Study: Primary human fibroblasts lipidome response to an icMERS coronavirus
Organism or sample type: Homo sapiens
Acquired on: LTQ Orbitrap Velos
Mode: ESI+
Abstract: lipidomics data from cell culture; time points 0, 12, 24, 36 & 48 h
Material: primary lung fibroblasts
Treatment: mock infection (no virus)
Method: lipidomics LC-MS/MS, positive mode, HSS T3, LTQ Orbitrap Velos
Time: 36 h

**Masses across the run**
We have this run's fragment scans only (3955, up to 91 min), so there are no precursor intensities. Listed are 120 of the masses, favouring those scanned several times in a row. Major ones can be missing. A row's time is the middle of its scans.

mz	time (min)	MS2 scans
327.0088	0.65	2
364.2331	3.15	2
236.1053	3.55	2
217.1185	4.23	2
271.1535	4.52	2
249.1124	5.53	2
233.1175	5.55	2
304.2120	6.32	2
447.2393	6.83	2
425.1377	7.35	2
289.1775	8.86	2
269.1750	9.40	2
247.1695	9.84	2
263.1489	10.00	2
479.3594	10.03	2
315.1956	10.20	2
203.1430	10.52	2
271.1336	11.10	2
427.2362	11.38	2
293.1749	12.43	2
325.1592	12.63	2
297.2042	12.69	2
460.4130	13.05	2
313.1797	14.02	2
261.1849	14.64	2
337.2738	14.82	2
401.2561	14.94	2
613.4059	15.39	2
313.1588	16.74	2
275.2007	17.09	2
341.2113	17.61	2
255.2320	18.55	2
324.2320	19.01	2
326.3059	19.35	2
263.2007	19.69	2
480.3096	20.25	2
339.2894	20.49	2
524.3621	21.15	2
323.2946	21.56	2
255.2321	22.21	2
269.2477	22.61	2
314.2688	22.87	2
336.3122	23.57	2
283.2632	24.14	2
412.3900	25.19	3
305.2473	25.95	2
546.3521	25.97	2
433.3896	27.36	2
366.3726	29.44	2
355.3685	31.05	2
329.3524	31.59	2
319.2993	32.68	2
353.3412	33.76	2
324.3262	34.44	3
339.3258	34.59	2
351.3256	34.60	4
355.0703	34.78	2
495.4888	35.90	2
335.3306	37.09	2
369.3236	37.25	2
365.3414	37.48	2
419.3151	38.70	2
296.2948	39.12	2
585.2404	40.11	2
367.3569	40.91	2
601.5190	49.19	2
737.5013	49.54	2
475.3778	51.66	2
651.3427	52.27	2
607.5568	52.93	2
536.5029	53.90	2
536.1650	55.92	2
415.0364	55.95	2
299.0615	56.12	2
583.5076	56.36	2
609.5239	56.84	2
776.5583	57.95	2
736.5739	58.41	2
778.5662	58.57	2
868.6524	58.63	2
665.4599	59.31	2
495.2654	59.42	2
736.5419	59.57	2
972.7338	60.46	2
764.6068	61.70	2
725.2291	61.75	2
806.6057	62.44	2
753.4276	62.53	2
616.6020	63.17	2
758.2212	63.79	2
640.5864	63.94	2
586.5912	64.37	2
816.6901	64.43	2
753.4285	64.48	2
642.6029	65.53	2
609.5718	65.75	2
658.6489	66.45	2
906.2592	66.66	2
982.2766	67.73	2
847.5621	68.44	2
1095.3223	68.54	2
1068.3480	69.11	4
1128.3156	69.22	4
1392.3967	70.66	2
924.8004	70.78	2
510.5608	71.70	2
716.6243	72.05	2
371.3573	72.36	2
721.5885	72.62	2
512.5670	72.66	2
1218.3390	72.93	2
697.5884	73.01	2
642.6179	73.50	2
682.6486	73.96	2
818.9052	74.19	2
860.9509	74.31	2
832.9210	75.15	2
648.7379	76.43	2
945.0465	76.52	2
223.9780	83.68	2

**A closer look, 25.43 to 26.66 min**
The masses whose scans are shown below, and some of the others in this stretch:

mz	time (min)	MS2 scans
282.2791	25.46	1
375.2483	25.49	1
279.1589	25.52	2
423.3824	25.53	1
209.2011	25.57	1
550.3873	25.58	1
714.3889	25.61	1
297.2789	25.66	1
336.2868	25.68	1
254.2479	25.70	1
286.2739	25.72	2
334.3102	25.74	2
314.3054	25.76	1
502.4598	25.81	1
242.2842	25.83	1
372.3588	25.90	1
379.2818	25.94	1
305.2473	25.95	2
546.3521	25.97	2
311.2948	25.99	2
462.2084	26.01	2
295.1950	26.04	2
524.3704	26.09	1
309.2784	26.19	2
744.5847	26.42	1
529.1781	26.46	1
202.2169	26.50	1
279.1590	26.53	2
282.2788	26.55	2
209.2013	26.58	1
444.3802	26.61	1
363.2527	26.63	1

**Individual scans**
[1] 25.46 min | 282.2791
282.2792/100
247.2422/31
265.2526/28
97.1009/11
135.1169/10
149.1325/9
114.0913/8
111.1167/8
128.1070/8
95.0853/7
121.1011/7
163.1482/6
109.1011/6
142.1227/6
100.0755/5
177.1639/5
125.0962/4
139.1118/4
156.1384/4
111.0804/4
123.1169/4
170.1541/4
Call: Tentatively the lipid FA 18:1 amide (C18H35NO, [M+H]+).
Assigned peaks: 282.2792 = C18H36NO+ precursor | 265.2526 = C18H33O+ (NH3 lost) | 247.2422 = C18H31+ (H2O + NH3 lost) | 170.1541 = C10H20NO+ (C8H16 lost) | 156.1384 = C9H18NO+ (C9H18 lost) | 149.1325 = C11H17+ | 142.1227 = C8H16NO+ (C10H20 lost) | 139.1118 = C9H15O+ (C9H21N lost) | 135.1169 = C10H15+ | 128.1070 = C7H14NO+ (C11H22 lost) | 125.0962 = C8H13O+ (C10H23N lost) | 123.1169 = C9H15+ (C9H21NO lost) | 121.1011 = C9H13+ | 114.0913 = C6H12NO+ (C12H24 lost) | 111.1167 = C8H15+ (C10H21NO lost) | 111.0804 = C7H11O+ (C11H25N lost) | 109.1011 = C8H13+ (C10H23NO lost) | 100.0755 = C5H10NO+ (C13H26 lost) | 97.1009 = C7H13+ (C11H23NO lost) | 95.0853 = C7H11+ (C11H25NO lost)

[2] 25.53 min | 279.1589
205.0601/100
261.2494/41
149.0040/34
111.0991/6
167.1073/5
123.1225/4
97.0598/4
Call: The ion is C16H23O4+. A better scan would help confirm this. Much of the strong signal is not assigned to this ion.

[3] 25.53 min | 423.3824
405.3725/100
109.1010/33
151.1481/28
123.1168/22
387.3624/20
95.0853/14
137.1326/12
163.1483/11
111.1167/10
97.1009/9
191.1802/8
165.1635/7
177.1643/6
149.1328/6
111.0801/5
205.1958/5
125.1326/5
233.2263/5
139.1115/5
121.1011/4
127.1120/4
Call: The ion is C27H51O3+.
Assigned peaks: 405.3725 = C27H49O2+ (H2O lost) | 387.3624 = C27H47O+ (2 H2O lost) | 233.2263 = C17H29+ (C10H22O3 lost) | 205.1958 = C15H25+ | 191.1802 = C14H23+ | 177.1643 = C13H21+ | 165.1635 = C12H21+ | 163.1483 = C12H19+ | 151.1481 = C11H19+ | 149.1328 = C11H17+ | 139.1115 = C9H15O+ | 137.1326 = C10H17+ | 127.1120 = C8H15O+ | 125.1326 = C9H17+ | 123.1168 = C9H15+ | 121.1011 = C9H13+ | 111.1167 = C8H15+ | 111.0801 = C7H11O+ | 109.1010 = C8H13+ | 97.1009 = C7H13+ | 95.0853 = C7H11+

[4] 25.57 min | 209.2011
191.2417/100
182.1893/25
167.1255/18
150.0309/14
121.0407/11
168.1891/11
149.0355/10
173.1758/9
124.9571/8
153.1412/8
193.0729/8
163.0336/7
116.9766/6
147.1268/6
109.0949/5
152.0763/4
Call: Precursor loses HCN to 182.1893. No confident formula. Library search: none.

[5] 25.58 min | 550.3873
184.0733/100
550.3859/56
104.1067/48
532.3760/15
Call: lysophosphatidylcholine; LPC 20:1; C28H56NO7P; [M+H]+.
Assigned peaks: 550.3859 = C28H57NO7P+ precursor | 532.3760 = C28H55NO6P+ (H2O lost) | 184.0733 = C5H15NO4P+ | 104.1067 = C5H14NO+

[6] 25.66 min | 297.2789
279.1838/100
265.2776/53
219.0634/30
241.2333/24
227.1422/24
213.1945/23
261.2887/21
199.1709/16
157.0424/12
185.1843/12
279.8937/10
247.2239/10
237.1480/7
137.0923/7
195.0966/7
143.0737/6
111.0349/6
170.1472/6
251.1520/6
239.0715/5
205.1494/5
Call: Tentative composition C19H37O2+. A better scan would help confirm this. Much of the strong signal is not assigned to this ion.

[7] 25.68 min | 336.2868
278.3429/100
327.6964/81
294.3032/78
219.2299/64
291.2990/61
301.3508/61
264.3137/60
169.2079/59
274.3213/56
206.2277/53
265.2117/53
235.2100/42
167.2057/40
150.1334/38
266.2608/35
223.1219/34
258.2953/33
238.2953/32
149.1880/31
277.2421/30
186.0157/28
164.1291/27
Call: The ion is C19H39NNaO2+. This ion alone may not settle the call.

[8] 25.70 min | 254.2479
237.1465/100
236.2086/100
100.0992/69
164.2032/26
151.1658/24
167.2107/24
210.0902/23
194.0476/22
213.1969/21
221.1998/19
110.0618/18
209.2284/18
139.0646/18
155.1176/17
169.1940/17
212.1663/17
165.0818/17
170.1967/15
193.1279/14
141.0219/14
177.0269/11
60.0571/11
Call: Tentative composition C16H32NO+. Much of the strong signal is not assigned to this ion.

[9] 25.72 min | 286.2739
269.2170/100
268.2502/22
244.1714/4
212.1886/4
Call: Tentative composition C17H36NO2+. Much of the strong signal is not assigned to this ion.

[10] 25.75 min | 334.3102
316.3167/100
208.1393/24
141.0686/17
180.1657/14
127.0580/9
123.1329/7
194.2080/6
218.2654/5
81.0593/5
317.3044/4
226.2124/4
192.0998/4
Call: The ion is C22H40NO+. A better scan would help confirm this. Much of the strong signal is not assigned to this ion.

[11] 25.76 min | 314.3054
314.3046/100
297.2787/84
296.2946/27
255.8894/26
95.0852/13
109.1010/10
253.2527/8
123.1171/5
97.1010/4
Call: [M+H]+ of C19H39NO2; a weak lead is Heptadecanoyl Ethanolamide, CCCCCCCCCCCCCCCCC(=O)NCCO or something close to it. Class: Organonitrogen compounds.
Assigned peaks: 314.3046 = C19H40NO2+ precursor | 297.2787 = C19H37O2+ (NH3 lost) | 296.2946 = C19H38NO+ (H2O lost) | 253.2527 = C17H33O+ (C2H7NO lost) | 123.1171 = C9H15+ | 109.1010 = C8H13+ | 97.1010 = C7H13+ | 95.0852 = C7H11+

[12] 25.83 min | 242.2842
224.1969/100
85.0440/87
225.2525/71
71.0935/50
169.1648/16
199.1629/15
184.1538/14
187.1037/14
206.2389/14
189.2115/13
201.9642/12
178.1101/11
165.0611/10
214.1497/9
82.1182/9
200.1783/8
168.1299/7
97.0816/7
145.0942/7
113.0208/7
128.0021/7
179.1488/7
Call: Tentative composition C16H36N+. Much of the strong signal is not assigned to this ion.

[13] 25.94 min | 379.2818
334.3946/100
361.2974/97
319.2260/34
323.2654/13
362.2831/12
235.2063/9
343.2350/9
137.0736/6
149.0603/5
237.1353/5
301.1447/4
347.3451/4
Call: The ion is C21H40NaO4+. This ion alone may not settle the call.

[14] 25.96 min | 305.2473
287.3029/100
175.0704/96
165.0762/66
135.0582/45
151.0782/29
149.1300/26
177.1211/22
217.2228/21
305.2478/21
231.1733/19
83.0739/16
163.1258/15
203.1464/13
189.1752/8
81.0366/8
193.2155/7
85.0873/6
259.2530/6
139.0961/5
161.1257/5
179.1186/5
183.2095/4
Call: Tentative composition C20H33O2+. Much of the strong signal is not assigned to this ion.

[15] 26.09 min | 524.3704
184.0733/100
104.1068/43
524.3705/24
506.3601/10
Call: [M+H]+ of LPC 18:0, C26H54NO7P (rule-based lipid annotation).
Assigned peaks: 524.3705 = C26H55NO7P+ precursor | 506.3601 = C26H53NO6P+ (H2O lost) | 184.0733 = C5H15NO4P+ | 104.1068 = C5H14NO+

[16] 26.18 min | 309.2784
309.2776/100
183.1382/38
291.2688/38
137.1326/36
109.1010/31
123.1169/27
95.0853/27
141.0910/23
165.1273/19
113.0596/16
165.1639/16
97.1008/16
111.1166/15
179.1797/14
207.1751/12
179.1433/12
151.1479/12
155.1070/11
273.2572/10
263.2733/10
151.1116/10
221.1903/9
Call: The ion is C20H37O2+.
Assigned peaks: 309.2776 = C20H37O2+ precursor | 291.2688 = C20H35O+ (H2O lost) | 273.2572 = C20H33+ (2 H2O lost) | 263.2733 = C19H35+ (CH2O2 lost) | 221.1903 = C15H25O+ (C5H12O lost) | 207.1751 = C14H23O+ (C6H14O lost) | 183.1382 = C11H19O2+ (C9H18 lost) | 179.1797 = C13H23+ (C7H14O2 lost) | 179.1433 = C12H19O+ (C8H18O lost) | 165.1639 = C12H21+ (C8H16O2 lost) | 165.1273 = C11H17O+ (C9H20O lost) | 155.1070 = C9H15O2+ (C11H22 lost) | 151.1479 = C11H19+ (C9H18O2 lost) | 151.1116 = C10H15O+ (C10H22O lost) | 141.0910 = C8H13O2+ (C12H24 lost) | 137.1326 = C10H17+ (C10H20O2 lost) | 123.1169 = C9H15+ (C11H22O2 lost) | 113.0596 = C6H9O2+ (C14H28 lost) | 111.1166 = C8H15+ (C12H22O2 lost) | 109.1010 = C8H13+ | 97.1008 = C7H13+ | 95.0853 = C7H11+

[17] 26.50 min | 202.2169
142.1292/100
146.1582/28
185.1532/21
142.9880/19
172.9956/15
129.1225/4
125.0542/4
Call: Tentative composition C12H28NO+. Much of the strong signal is not assigned to this ion.

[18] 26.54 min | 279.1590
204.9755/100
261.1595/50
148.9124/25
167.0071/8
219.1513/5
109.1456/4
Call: The ion is C16H23O4+. A better scan would help confirm this. Much of the strong signal is not assigned to this ion.

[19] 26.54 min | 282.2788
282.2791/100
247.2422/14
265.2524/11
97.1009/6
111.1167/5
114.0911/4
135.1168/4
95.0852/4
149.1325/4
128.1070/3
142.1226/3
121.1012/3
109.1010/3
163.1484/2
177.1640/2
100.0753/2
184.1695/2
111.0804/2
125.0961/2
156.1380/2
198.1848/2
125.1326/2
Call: Tentatively the lipid FA 18:1 amide (C18H35NO, [M+H]+).
Assigned peaks: 282.2791 = C18H36NO+ precursor | 265.2524 = C18H33O+ (NH3 lost) | 247.2422 = C18H31+ (H2O + NH3 lost) | 198.1848 = C12H24NO+ (C6H12 lost) | 184.1695 = C11H22NO+ (C7H14 lost) | 156.1380 = C9H18NO+ (C9H18 lost) | 149.1325 = C11H17+ | 142.1226 = C8H16NO+ (C10H20 lost) | 135.1168 = C10H15+ | 128.1070 = C7H14NO+ (C11H22 lost) | 125.1326 = C9H17+ (C9H19NO lost) | 125.0961 = C8H13O+ (C10H23N lost) | 121.1012 = C9H13+ | 114.0911 = C6H12NO+ (C12H24 lost) | 111.1167 = C8H15+ (C10H21NO lost) | 111.0804 = C7H11O+ (C11H25N lost) | 109.1010 = C8H13+ (C10H23NO lost) | 100.0753 = C5H10NO+ (C13H26 lost) | 97.1009 = C7H13+ (C11H23NO lost) | 95.0852 = C7H11+ (C11H25NO lost)

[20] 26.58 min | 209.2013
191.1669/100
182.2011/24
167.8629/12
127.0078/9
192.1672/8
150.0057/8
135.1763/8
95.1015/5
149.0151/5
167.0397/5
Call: Tentative composition C13H25N2+.
Assigned peaks: 191.1669 = C13H21N+•

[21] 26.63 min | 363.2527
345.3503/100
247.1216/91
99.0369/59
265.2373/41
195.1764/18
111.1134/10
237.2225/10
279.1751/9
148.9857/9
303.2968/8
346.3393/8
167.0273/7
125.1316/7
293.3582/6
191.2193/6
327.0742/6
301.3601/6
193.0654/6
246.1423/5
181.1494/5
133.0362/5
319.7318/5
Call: The ion is C22H35O4+. A better scan would help confirm this. Much of the strong signal is not assigned to this ion.

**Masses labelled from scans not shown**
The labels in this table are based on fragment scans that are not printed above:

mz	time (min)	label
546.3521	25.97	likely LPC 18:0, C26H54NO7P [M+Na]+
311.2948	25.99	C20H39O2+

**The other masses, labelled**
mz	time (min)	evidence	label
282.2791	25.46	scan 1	tentatively FA 18:1 amide, C18H35NO [M+H]+, usually a lab contaminant
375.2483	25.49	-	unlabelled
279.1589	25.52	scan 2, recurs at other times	probably C16H23O4+ (the spectrum may be mixed) (perhaps background, or a peak's tail)
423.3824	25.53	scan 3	C27H51O3+
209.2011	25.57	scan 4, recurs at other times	unlabelled (perhaps background, or a peak's tail)
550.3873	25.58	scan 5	LPC 20:1, C28H56NO7P [M+H]+
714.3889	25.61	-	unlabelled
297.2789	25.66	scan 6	tentatively C19H37O2+ (the spectrum may be mixed)
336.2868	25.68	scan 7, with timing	probably [M+Na]+ of the molecule that gives 314.3054 (tentatively Heptadecanoyl Ethanolamide or an isomer)
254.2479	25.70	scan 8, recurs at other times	tentatively C16H32NO+ (the spectrum may be mixed) (perhaps background, or a peak's tail)
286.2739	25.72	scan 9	tentatively C17H36NO2+ (the spectrum may be mixed)
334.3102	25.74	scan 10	probably C22H40NO+ (the spectrum may be mixed)
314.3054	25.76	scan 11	tentatively Heptadecanoyl Ethanolamide or an isomer, C19H39NO2 [M+H]+
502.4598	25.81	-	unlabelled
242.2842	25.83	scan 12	tentatively C16H36N+ (the spectrum may be mixed)
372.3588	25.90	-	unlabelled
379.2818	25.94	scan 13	probably C21H40NaO4+
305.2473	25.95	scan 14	tentatively C20H33O2+ (the spectrum may be mixed)
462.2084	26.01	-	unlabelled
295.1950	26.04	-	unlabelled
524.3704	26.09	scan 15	LPC 18:0, C26H54NO7P [M+H]+
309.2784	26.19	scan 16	C20H37O2+
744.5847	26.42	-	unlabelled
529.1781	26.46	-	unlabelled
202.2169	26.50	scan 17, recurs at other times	tentatively C12H28NO+ (the spectrum may be mixed) (perhaps background, or a peak's tail)
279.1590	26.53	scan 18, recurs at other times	probably C16H23O4+ (the spectrum may be mixed) (perhaps background, or a peak's tail)
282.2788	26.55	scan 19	tentatively FA 18:1 amide, C18H35NO [M+H]+, usually a lab contaminant
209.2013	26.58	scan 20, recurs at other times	tentatively C13H25N2+ (perhaps background, or a peak's tail)
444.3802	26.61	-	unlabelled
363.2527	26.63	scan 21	probably C22H35O4+ (the spectrum may be mixed)

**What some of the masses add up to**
- At 25.76 min, 2 masses probably come from one molecule, tentatively Heptadecanoyl Ethanolamide or an isomer (C19H39NO2): 314.3054 [M+H]+ and 336.2868 [M+Na]+.